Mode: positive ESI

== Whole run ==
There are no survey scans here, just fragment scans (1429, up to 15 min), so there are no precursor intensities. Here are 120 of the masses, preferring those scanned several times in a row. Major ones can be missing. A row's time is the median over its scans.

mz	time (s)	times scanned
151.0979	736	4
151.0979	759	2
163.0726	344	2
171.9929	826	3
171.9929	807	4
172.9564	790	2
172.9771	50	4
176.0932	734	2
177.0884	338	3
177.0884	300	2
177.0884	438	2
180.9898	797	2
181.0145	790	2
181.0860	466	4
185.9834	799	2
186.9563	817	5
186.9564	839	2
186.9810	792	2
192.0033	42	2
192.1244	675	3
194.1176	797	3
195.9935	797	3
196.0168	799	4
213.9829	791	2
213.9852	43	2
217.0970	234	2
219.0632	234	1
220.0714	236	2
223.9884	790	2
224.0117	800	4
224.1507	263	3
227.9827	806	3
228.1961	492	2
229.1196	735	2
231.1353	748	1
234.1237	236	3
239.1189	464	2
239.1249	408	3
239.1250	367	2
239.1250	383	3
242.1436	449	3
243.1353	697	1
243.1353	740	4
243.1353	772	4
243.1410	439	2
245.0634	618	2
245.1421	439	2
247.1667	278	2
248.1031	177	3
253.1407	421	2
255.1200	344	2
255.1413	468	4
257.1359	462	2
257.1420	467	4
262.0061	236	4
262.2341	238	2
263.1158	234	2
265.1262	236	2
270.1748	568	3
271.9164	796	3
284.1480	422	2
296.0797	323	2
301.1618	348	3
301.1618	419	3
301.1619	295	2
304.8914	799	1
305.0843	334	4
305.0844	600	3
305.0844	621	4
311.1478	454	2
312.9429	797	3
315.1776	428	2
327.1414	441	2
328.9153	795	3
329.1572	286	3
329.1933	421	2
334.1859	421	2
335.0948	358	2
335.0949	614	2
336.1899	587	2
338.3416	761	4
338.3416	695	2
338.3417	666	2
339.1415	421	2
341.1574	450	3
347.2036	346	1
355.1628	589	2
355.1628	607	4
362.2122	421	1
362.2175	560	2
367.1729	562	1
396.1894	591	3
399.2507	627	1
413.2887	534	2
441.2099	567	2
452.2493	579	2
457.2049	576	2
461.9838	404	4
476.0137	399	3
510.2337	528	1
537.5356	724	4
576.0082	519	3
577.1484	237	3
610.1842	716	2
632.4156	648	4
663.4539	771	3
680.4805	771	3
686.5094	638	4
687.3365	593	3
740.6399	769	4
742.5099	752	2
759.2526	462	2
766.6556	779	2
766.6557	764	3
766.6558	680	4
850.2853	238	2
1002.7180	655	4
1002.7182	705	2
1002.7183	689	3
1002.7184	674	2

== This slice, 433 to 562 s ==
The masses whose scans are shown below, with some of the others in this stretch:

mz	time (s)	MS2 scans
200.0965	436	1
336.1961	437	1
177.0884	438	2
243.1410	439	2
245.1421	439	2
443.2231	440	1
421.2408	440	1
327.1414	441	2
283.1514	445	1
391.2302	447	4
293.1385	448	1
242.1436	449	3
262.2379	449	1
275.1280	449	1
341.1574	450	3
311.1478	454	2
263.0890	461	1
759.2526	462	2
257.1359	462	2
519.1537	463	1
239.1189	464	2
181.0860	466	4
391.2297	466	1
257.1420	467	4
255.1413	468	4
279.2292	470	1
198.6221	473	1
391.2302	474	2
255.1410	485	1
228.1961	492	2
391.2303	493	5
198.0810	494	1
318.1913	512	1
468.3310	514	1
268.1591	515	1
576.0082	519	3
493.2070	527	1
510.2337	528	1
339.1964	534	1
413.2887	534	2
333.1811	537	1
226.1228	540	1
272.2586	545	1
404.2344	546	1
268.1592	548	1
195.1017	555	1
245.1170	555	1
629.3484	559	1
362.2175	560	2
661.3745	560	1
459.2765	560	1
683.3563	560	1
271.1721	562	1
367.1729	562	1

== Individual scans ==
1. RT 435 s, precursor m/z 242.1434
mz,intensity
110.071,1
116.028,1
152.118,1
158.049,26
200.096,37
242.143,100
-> C10H19N5S, seen as [M+H]+; assigned to Prometryn, CSc1nc(NC(C)C)nc(NC(C)C)n1. (p = 0.95). Likely class: Triazines.
Assigned peaks:
242.143 C10H20N5S+ precursor
200.096 C7H14N5S+ (loss of C3H6)
Possible structures for C10H19N5S [M+H]+ (probability):
Prometryn, CSc1nc(NC(C)C)nc(NC(C)C)n1 0.95
something else 0.05

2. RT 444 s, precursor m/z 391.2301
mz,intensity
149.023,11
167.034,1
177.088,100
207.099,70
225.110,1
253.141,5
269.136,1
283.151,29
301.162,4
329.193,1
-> [M+H]+ of Hexa(methoxymethyl)melamine (C15H30N6O6); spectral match. O(C)CN(COC)c1nc(N(COC)COC)nc(N(COC)COC)n1 Isomers are not excluded. Compound class: Organonitrogen compounds.
Assigned peaks:
329.193 C13H25N6O4+ (loss of C2H6O2)
301.162 C11H21N6O4+ (loss of C4H10O2)
253.141 C9H21N2O6+ (loss of C6H10N4)

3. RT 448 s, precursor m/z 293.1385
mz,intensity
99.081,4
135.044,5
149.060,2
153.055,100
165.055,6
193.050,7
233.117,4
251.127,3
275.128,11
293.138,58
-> Ion formula C16H21O5+; adduct and structure open. (p = 0.97).
Assigned peaks:
293.138 C16H21O5+ precursor
275.128 C16H19O4+ (loss of H2O)
193.050 C10H9O4+ (loss of C6H12O)
165.055 C9H9O3+ (loss of C7H12O2)
153.055 C8H9O3+ (loss of C8H12O2)
135.044 C8H7O2+ (loss of C8H14O3)

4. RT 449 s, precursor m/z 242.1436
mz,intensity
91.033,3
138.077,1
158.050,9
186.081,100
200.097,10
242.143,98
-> Likely Terbutryn, CCNc1nc(NC(C)(C)C)nc(SC)n1 (C10H19N5S, [M+H]+). (p = 0.81). Likely class: Triazines.
Assigned peaks:
242.143 C10H20N5S+ precursor
200.097 C7H14N5S+ (loss of C3H6)
186.081 C6H12N5S+ (piece *Nc1nc(NCC)nc(SC)n1)
Possible structures for C10H19N5S [M+H]+ (probability):
Terbutryn, CCNc1nc(NC(C)(C)C)nc(SC)n1 0.81
something else 0.19

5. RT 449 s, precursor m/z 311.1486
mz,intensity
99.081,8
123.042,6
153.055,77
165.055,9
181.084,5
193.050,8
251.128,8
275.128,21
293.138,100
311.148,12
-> Tentative composition C16H23O6+. Another ion of the same compound would help confirm this. (p = 0.88).
Assigned peaks:
311.148 C16H23O6+ precursor
293.138 C16H21O5+ (loss of H2O)
251.128 C14H19O4+ (loss of C2H4O2)
193.050 C10H9O4+ (loss of C6H14O2)
165.055 C9H9O3+ (loss of C7H14O3)
153.055 C8H9O3+ (loss of C8H14O3)
99.081 C6H11O+

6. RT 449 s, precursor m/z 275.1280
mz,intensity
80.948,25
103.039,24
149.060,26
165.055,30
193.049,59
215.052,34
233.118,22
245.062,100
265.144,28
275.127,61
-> Tentative composition C16H19O4+.

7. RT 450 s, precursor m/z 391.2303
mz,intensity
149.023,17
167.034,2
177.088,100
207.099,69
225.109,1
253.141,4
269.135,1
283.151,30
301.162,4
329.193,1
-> Putatively Hexa(methoxymethyl)melamine (C15H30N6O6, [M+H]+): COCN(COC)c1nc(N(COC)COC)nc(N(COC)COC)n1 Stereochemistry is not determined. Class: Organonitrogen compounds.
Assigned peaks:
329.193 C13H25N6O4+ (loss of C2H6O2)
253.141 C9H21N2O6+ (loss of C6H10N4)

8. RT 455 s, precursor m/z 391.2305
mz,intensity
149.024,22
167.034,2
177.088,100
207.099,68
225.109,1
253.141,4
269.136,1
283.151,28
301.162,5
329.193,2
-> Putatively Hexa(methoxymethyl)melamine (C15H30N6O6, [M+H]+): COCN(COC)c1nc(N(COC)COC)nc(N(COC)COC)n1 A positional isomer or stereoisomer could give the same spectrum. Belongs to Organic nitrogen compounds / Organonitrogen compounds.
Assigned peaks:
301.162 C11H21N6O4+ (loss of C4H10O2)
253.141 C9H21N2O6+ (loss of C6H10N4)

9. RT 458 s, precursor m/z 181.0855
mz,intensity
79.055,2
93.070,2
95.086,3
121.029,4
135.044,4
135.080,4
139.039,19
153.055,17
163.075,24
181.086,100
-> Likely formula C10H12O3 ([M+H]+, ion C10H13O3+). (p = 0.80).
Assigned peaks:
181.086 C10H13O3+ precursor
163.075 C10H11O2+ (loss of H2O)
153.055 C8H9O3+ (loss of C2H4)
139.039 C7H7O3+ (loss of C3H6)
135.080 C9H11O+ (loss of CH2O2)
135.044 C8H7O2+ (loss of C2H6O)
121.029 C7H5O2+ (loss of C3H8O)
95.086 C7H11+ (loss of C3H2O3)
93.070 C7H9+ (loss of C3H4O3)
79.055 C6H7+ (loss of C4H6O3)
Possible structures for C10H12O3 [M+H]+ (probability):
1-(2,4-Dihydroxyphenyl)-1-butanone, CCCC(=O)c1ccc(O)cc1O 0.07
4-hydroxy-6-[(E)-pent-1-enyl]pyran-2-one, CCCC=Cc1cc(O)cc(=O)o1 0.05
something else 0.88

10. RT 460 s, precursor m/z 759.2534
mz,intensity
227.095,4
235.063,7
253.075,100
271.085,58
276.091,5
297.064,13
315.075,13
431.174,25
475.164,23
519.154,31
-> Candidate ion formulas, none certain: C41H40N2NaO11+, score 0.27.

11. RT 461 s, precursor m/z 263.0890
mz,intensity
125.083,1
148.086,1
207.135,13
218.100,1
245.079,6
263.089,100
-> Tentative composition C12H16NaO5+. Another ion of the same compound would help confirm this.

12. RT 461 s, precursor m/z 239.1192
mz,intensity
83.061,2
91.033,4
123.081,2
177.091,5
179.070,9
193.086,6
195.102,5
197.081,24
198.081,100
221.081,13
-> Likely calcium adduct ion: CaC11H21NO2+. (p = 0.52)

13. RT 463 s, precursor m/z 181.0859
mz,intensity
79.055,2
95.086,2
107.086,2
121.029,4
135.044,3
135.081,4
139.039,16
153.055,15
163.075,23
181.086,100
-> Ion formula C10H13O3+; adduct and structure open. (p = 1.00).
Assigned peaks:
181.086 C10H13O3+ precursor
163.075 C10H11O2+ (loss of H2O)
153.055 C8H9O3+ (loss of C2H4)
139.039 C7H7O3+ (loss of C3H6)
135.081 C9H11O+ (loss of CH2O2)
135.044 C8H7O2+ (loss of C2H6O)
121.029 C7H5O2+ (loss of C3H8O)
107.086 C8H11+ (loss of C2H2O3)
95.086 C7H11+ (loss of C3H2O3)
79.055 C6H7+ (loss of C4H6O3)

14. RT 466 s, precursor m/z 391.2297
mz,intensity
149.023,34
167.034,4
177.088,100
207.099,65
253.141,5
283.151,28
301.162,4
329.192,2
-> [M+H]+, C15H30N6O6, COCN(COC)c1nc(N(COC)COC)nc(N(COC)COC)n1, Hexa(methoxymethyl)melamine [level 2]. Compound class: Organic nitrogen compounds / Organonitrogen compounds.
Assigned peaks:
301.162 C11H21N6O4+ (loss of C4H10O2)
253.141 C9H21N2O6+ (loss of C6H10N4)

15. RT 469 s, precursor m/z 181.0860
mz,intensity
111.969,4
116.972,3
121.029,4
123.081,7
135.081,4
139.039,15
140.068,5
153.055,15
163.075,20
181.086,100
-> Ion formula C10H13O3+; adduct and structure open. (p = 1.00).
Assigned peaks:
181.086 C10H13O3+ precursor
163.075 C10H11O2+ (loss of H2O)
153.055 C8H9O3+ (loss of C2H4)
139.039 C7H7O3+ (loss of C3H6)
135.081 C9H11O+ (loss of CH2O2)
123.081 C8H11O+ (loss of C2H2O2)
121.029 C7H5O2+ (loss of C3H8O)

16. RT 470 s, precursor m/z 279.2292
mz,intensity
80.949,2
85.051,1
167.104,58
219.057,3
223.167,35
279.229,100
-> Losses from the precursor: C4H8 to 223.167.

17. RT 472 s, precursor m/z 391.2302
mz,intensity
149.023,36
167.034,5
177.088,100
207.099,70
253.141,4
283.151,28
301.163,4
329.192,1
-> Hexa(methoxymethyl)melamine, C15H30N6O6, [M+H]+, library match (level 2). SMILES COCN(COC)c1nc(N(COC)COC)nc(N(COC)COC)n1 A positional isomer or stereoisomer could give the same spectrum. Belongs to Organonitrogen compounds.
Assigned peaks:
301.163 C11H21N6O4+ (loss of C4H10O2)
253.141 C9H21N2O6+ (loss of C6H10N4)

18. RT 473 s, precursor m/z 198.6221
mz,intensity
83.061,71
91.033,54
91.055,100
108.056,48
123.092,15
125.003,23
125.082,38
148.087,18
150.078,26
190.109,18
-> No confident match or formula.

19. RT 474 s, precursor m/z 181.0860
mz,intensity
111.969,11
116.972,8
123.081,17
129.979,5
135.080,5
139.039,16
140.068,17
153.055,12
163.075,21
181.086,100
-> Ion formula C10H13O3+; adduct and structure open. (p = 0.99).
Assigned peaks:
181.086 C10H13O3+ precursor
163.075 C10H11O2+ (loss of H2O)
153.055 C8H9O3+ (loss of C2H4)
139.039 C7H7O3+ (loss of C3H6)
135.080 C9H11O+ (loss of CH2O2)
123.081 C8H11O+ (loss of C2H2O2)

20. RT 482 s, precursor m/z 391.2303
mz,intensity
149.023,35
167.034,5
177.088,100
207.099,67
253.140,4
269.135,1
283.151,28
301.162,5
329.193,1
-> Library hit: Hexa(methoxymethyl)melamine; C15H30N6O6; [M+H]+; COCN(COC)c1nc(N(COC)COC)nc(N(COC)COC)n1. Belongs to Organic nitrogen compounds / Organonitrogen compounds.
Assigned peaks:
253.140 C9H21N2O6+ (loss of C6H10N4)

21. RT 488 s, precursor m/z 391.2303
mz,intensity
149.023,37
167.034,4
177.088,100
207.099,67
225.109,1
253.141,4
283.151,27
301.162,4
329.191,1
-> Neutral formula C15H30N6O6 ([M+H]+); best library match Hexa(methoxymethyl)melamine, SMILES COCN(COC)c1nc(N(COC)COC)nc(N(COC)COC)n1. Compound class: Organic nitrogen compounds > Organonitrogen compounds.
Assigned peaks:
301.162 C11H21N6O4+ (loss of C4H10O2)
253.141 C9H21N2O6+ (loss of C6H10N4)

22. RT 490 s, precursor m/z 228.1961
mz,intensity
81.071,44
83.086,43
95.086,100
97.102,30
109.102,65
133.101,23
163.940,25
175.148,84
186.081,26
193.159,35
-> Ion formula C13H26NO2+; adduct and structure open. (p = 1.00). Likely class: Fatty Acyls.
Assigned peaks:
193.159 C13H21O+ (loss of H2O + NH3)
175.148 C13H19+ (loss of 2 H2O + NH3)
133.101 C10H13+
109.102 C8H13+ (loss of C5H13NO2)
97.102 C7H13+ (loss of C6H13NO2)
95.086 C7H11+ (loss of C6H15NO2)
83.086 C6H11+ (loss of C7H15NO2)
81.071 C6H9+ (loss of C7H17NO2)

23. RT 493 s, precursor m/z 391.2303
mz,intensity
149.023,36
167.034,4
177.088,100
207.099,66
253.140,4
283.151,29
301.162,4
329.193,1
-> C15H30N6O6, seen as [M+H]+. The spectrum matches Hexa(methoxymethyl)melamine, COCN(COC)c1nc(N(COC)COC)nc(N(COC)COC)n1 (MSI level 2). (Organonitrogen compounds).
Assigned peaks:
301.162 C11H21N6O4+ (loss of C4H10O2)
253.140 C9H21N2O6+ (loss of C6H10N4)

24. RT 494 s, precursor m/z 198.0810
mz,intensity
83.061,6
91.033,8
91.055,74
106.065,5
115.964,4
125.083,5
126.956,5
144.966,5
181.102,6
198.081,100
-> Tentative composition C7H12N5S+. This spectrum alone may not be enough to confirm it. (p = 0.76).
Assigned peaks:
198.081 C7H12N5S+ precursor
125.083 C5H9N4+ (loss of C2H3NS)
91.033 C2H7N2S+ (loss of C5H5N3)
83.061 C4H7N2+ (loss of C3H5N3S)
Possible structures for C7H11N5S [M+H]+ (probability):
2-N-cyclopropyl-6-methylsulfanyl-1,3,5-triazine-2,4-diamine, CSc1nc(N)nc(NC2CC2)n1 0.09
6-methylsulfanyl-2-N-prop-2-enyl-1,3,5-triazine-2,4-diamine, C=CCNc1nc(N)nc(SC)n1 0.07
something else 0.84

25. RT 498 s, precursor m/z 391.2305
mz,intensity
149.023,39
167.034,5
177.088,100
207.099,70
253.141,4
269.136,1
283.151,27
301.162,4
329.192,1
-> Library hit: Hexa(methoxymethyl)melamine; C15H30N6O6; [M+H]+; c1(N(COC)COC)nc(N(COC)COC)nc(N(COC)COC)n1. Isomers are not excluded. Compound class: Organonitrogen compounds.

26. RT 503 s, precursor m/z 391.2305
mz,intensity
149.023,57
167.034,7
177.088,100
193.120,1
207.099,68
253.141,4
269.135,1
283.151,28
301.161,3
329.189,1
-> C15H30N6O6, seen as [M+H]+. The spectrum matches Hexa(methoxymethyl)melamine, COCN(COC)c1nc(N(COC)COC)nc(N(COC)COC)n1 (MSI level 2). Stereochemistry is not determined. Belongs to Organonitrogen compounds.
Assigned peaks:
253.141 C9H21N2O6+ (loss of C6H10N4)

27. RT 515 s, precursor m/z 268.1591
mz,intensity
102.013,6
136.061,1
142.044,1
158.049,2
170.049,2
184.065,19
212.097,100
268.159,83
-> Likely formula C12H21N5S ([M+H]+, ion C12H22N5S+). (p = 0.71). Likely class: Triazines.
Assigned peaks:
268.159 C12H22N5S+ precursor
212.097 C8H14N5S+ (loss of C4H8)
184.065 C6H10N5S+ (loss of C6H12)

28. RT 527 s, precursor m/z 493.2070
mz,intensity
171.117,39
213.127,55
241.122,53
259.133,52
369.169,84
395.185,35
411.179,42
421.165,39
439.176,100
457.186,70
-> Likely formula C25H32O10 ([M+H]+, ion C25H33O10+). (p = 0.85).
Assigned peaks:
457.186 C25H29O8+ (loss of 2 H2O)
439.176 C25H27O7+ (loss of 3 H2O)
421.165 C25H25O6+
259.133 C16H19O3+
241.122 C16H17O2+
213.127 C15H17O+
171.117 C13H15+

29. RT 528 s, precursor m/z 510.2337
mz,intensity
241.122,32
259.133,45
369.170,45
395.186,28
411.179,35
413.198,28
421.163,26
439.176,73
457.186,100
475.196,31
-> Elutes with scan 28, and the two masses fit one molecule, C25H32O10, as [M+H]+ there and [M+NH4]+ here. That would make the ion C25H36NO10+.
Assigned peaks:
475.196 C25H31O9+ (loss of H2O + NH3)
457.186 C25H29O8+ (loss of 2 H2O + NH3)
439.176 C25H27O7+
413.198 C24H29O6+
395.186 C24H27O5+
369.170 C22H25O5+
241.122 C16H17O2+

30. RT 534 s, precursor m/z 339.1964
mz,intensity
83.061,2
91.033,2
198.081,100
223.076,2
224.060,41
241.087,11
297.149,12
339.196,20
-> Tentative composition C22H27O3+. May be an in-source fragment. Much of the strong signal is not assigned to this ion.

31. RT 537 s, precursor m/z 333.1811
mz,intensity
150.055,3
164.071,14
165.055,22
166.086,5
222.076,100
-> C18H24N2O4, seen as [M+H]+; assigned to Isoxaben, CCC(C)(CC)c1cc(NC(=O)c2c(OC)cccc2OC)on1. (p = 0.90). Likely class: Benzene and substituted derivatives.
Assigned peaks:
222.076 C11H12NO4+ (loss of C7H13N)
166.086 C9H12NO2+ (loss of C9H13NO2)
165.055 C9H9O3+ (piece *C(=O)c1c(OC)cccc1OC)
164.071 C9H10NO2+ (loss of C9H15NO2)
Possible structures for C18H24N2O4 [M+H]+ (probability):
Isoxaben, CCC(C)(CC)c1cc(NC(=O)c2c(OC)cccc2OC)on1 0.90
something else 0.10

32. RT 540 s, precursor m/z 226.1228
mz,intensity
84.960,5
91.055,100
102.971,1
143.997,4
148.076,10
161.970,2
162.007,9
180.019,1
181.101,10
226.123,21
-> Likely formula C15H15NO ([M+H]+, ion C15H16NO+). (p = 0.98).
Assigned peaks:
226.123 C15H16NO+ precursor
181.101 C14H13+ (loss of CH3NO)
148.076 C9H10NO+ (loss of C6H6)
91.055 C7H7+ (loss of C8H9NO)
Possible structures for C15H15NO [M+H]+ (probability):
N,N-dibenzylformamide, O=CN(Cc1ccccc1)Cc1ccccc1 0.35
N-Benzyl-2-phenylacetamide, O=C(Cc1ccccc1)NCc1ccccc1 0.12
something else 0.53

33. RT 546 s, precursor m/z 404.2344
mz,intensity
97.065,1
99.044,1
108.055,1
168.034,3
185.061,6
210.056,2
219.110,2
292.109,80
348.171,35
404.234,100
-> Candidate ion formulas, none certain: C25H30N3O2+, score 0.13.

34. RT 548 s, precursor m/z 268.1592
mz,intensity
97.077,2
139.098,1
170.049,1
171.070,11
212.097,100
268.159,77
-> Likely formula C12H21N5S ([M+H]+, ion C12H22N5S+). (p = 0.97). Likely class: Triazines.
Assigned peaks:
268.159 C12H22N5S+ precursor
212.097 C8H14N5S+ (loss of C4H8)
171.070 C6H11N4S+ (loss of C6H11N)
Possible structures for C12H21N5S [M+H]+ (probability):
CSc1nc(NC(C)(C)C)nc(N2CCCC2)n1 (in silico) 0.15
something else 0.85

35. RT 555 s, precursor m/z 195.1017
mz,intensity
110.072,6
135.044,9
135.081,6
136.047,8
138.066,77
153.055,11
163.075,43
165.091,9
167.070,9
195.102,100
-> Likely formula C11H14O3 ([M+H]+, ion C11H15O3+).

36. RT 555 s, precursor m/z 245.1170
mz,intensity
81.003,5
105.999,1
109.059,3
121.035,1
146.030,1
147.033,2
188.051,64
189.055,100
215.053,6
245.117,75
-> Tentative composition C15H17O3+. (p = 0.75).
Assigned peaks:
245.117 C15H17O3+ precursor
189.055 C11H9O3+ (loss of C4H8)
Possible structures for C15H16O3 [M+H]+ (probability):
Osthole, COc1ccc2ccc(=O)oc2c1CC=C(C)C 0.22
4,8,8-trimethyl-9,10-dihydropyrano[2,3-h]chromen-2-one, Cc1cc(=O)oc2c3c(ccc12)OC(C)(C)CC3 0.03
something else 0.75

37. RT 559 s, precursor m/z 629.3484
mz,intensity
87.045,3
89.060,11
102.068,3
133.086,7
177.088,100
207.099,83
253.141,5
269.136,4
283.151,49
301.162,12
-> By mass alone: 133.086 C6H13O3+, 89.060 C4H9O2+.

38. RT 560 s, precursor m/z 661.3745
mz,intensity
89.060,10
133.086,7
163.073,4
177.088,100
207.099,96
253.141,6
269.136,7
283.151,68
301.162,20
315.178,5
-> By mass alone: 133.086 C6H13O3+, 89.060 C4H9O2+.

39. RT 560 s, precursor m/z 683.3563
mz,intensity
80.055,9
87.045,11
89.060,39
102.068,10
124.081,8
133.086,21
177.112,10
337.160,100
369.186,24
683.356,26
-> By mass alone: 133.086 C6H13O3+, 89.060 C4H9O2+, 87.045 C4H7O2+. Commonly read as 133.086 (polyethylene glycol unit), 89.060 (polyethylene glycol unit), though other structures fit.

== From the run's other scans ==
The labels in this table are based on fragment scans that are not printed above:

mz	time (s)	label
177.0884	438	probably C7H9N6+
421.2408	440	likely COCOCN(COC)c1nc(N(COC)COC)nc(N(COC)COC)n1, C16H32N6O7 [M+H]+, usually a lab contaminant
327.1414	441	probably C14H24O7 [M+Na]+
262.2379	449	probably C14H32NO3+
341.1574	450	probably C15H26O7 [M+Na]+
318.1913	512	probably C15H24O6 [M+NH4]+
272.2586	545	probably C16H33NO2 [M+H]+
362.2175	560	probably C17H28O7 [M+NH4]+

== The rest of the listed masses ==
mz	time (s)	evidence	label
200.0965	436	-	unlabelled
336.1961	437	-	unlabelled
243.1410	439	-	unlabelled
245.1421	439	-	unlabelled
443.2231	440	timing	probably [M+Na]+ of the molecule that gives 421.2408 (likely COCOCN(COC)c1nc(N(COC)COC)nc(N(COC)COC)n1), usually a lab contaminant
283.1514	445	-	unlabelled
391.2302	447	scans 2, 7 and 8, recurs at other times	putatively Hexa(methoxymethyl)melamine, C15H30N6O6 [M+H]+, usually a lab contaminant (perhaps background, or a peak's tail)
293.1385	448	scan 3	C16H21O5+
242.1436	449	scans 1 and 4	Prometryn, C10H19N5S [M+H]+
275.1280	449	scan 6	tentatively C16H19O4+
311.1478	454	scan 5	tentatively C16H23O6+
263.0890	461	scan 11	tentatively C12H16NaO5+
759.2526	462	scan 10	unlabelled
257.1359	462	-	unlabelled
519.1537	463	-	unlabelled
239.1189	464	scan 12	probably a calcium adduct ion
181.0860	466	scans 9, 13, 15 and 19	probably C10H12O3 [M+H]+
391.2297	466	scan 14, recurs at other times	putatively Hexa(methoxymethyl)melamine, C15H30N6O6 [M+H]+, usually a lab contaminant (perhaps background, or a peak's tail)
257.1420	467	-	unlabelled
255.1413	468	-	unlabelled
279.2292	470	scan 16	unlabelled
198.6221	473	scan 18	unlabelled
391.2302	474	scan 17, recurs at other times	putatively Hexa(methoxymethyl)melamine, C15H30N6O6 [M+H]+, usually a lab contaminant (perhaps background, or a peak's tail)
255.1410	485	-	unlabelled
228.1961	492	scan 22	C13H26NO2+
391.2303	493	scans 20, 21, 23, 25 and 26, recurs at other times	putatively Hexa(methoxymethyl)melamine, C15H30N6O6 [M+H]+, usually a lab contaminant (perhaps background, or a peak's tail)
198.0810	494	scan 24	tentatively C7H12N5S+
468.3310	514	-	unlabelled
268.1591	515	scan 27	probably C12H21N5S [M+H]+
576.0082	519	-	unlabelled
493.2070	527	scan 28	probably C25H32O10 [M+H]+
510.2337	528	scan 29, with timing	probably [M+NH4]+ of the molecule that gives 493.2070 (C25H32O10)
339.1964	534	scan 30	tentatively C22H27O3+ (the spectrum may be mixed)
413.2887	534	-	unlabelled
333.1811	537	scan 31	Isoxaben, C18H24N2O4 [M+H]+
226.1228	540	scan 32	probably C15H15NO [M+H]+
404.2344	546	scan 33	unlabelled
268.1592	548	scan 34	probably C12H21N5S [M+H]+
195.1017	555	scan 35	probably C11H14O3 [M+H]+
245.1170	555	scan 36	tentatively C15H17O3+
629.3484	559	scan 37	unlabelled
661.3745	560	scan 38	unlabelled
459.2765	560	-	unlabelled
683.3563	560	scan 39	unlabelled
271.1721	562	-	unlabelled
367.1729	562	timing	probably [M+Na]+ of the molecule that gives 362.2175 (C17H28O7)

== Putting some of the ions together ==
- At 440 s, 2 masses probably come from one molecule, likely COCOCN(COC)c1nc(N(COC)COC)nc(N(COC)COC)n1 (C16H32N6O7), usually a lab contaminant: 421.2408 [M+H]+ and 443.2231 [M+Na]+.
- At 527 s, 2 masses probably come from one molecule, C25H32O10: 493.2070 [M+H]+ and 510.2337 [M+NH4]+.
- At 560 s, 2 masses probably come from one molecule, C17H28O7: 362.2175 [M+NH4]+ and 367.1729 [M+Na]+.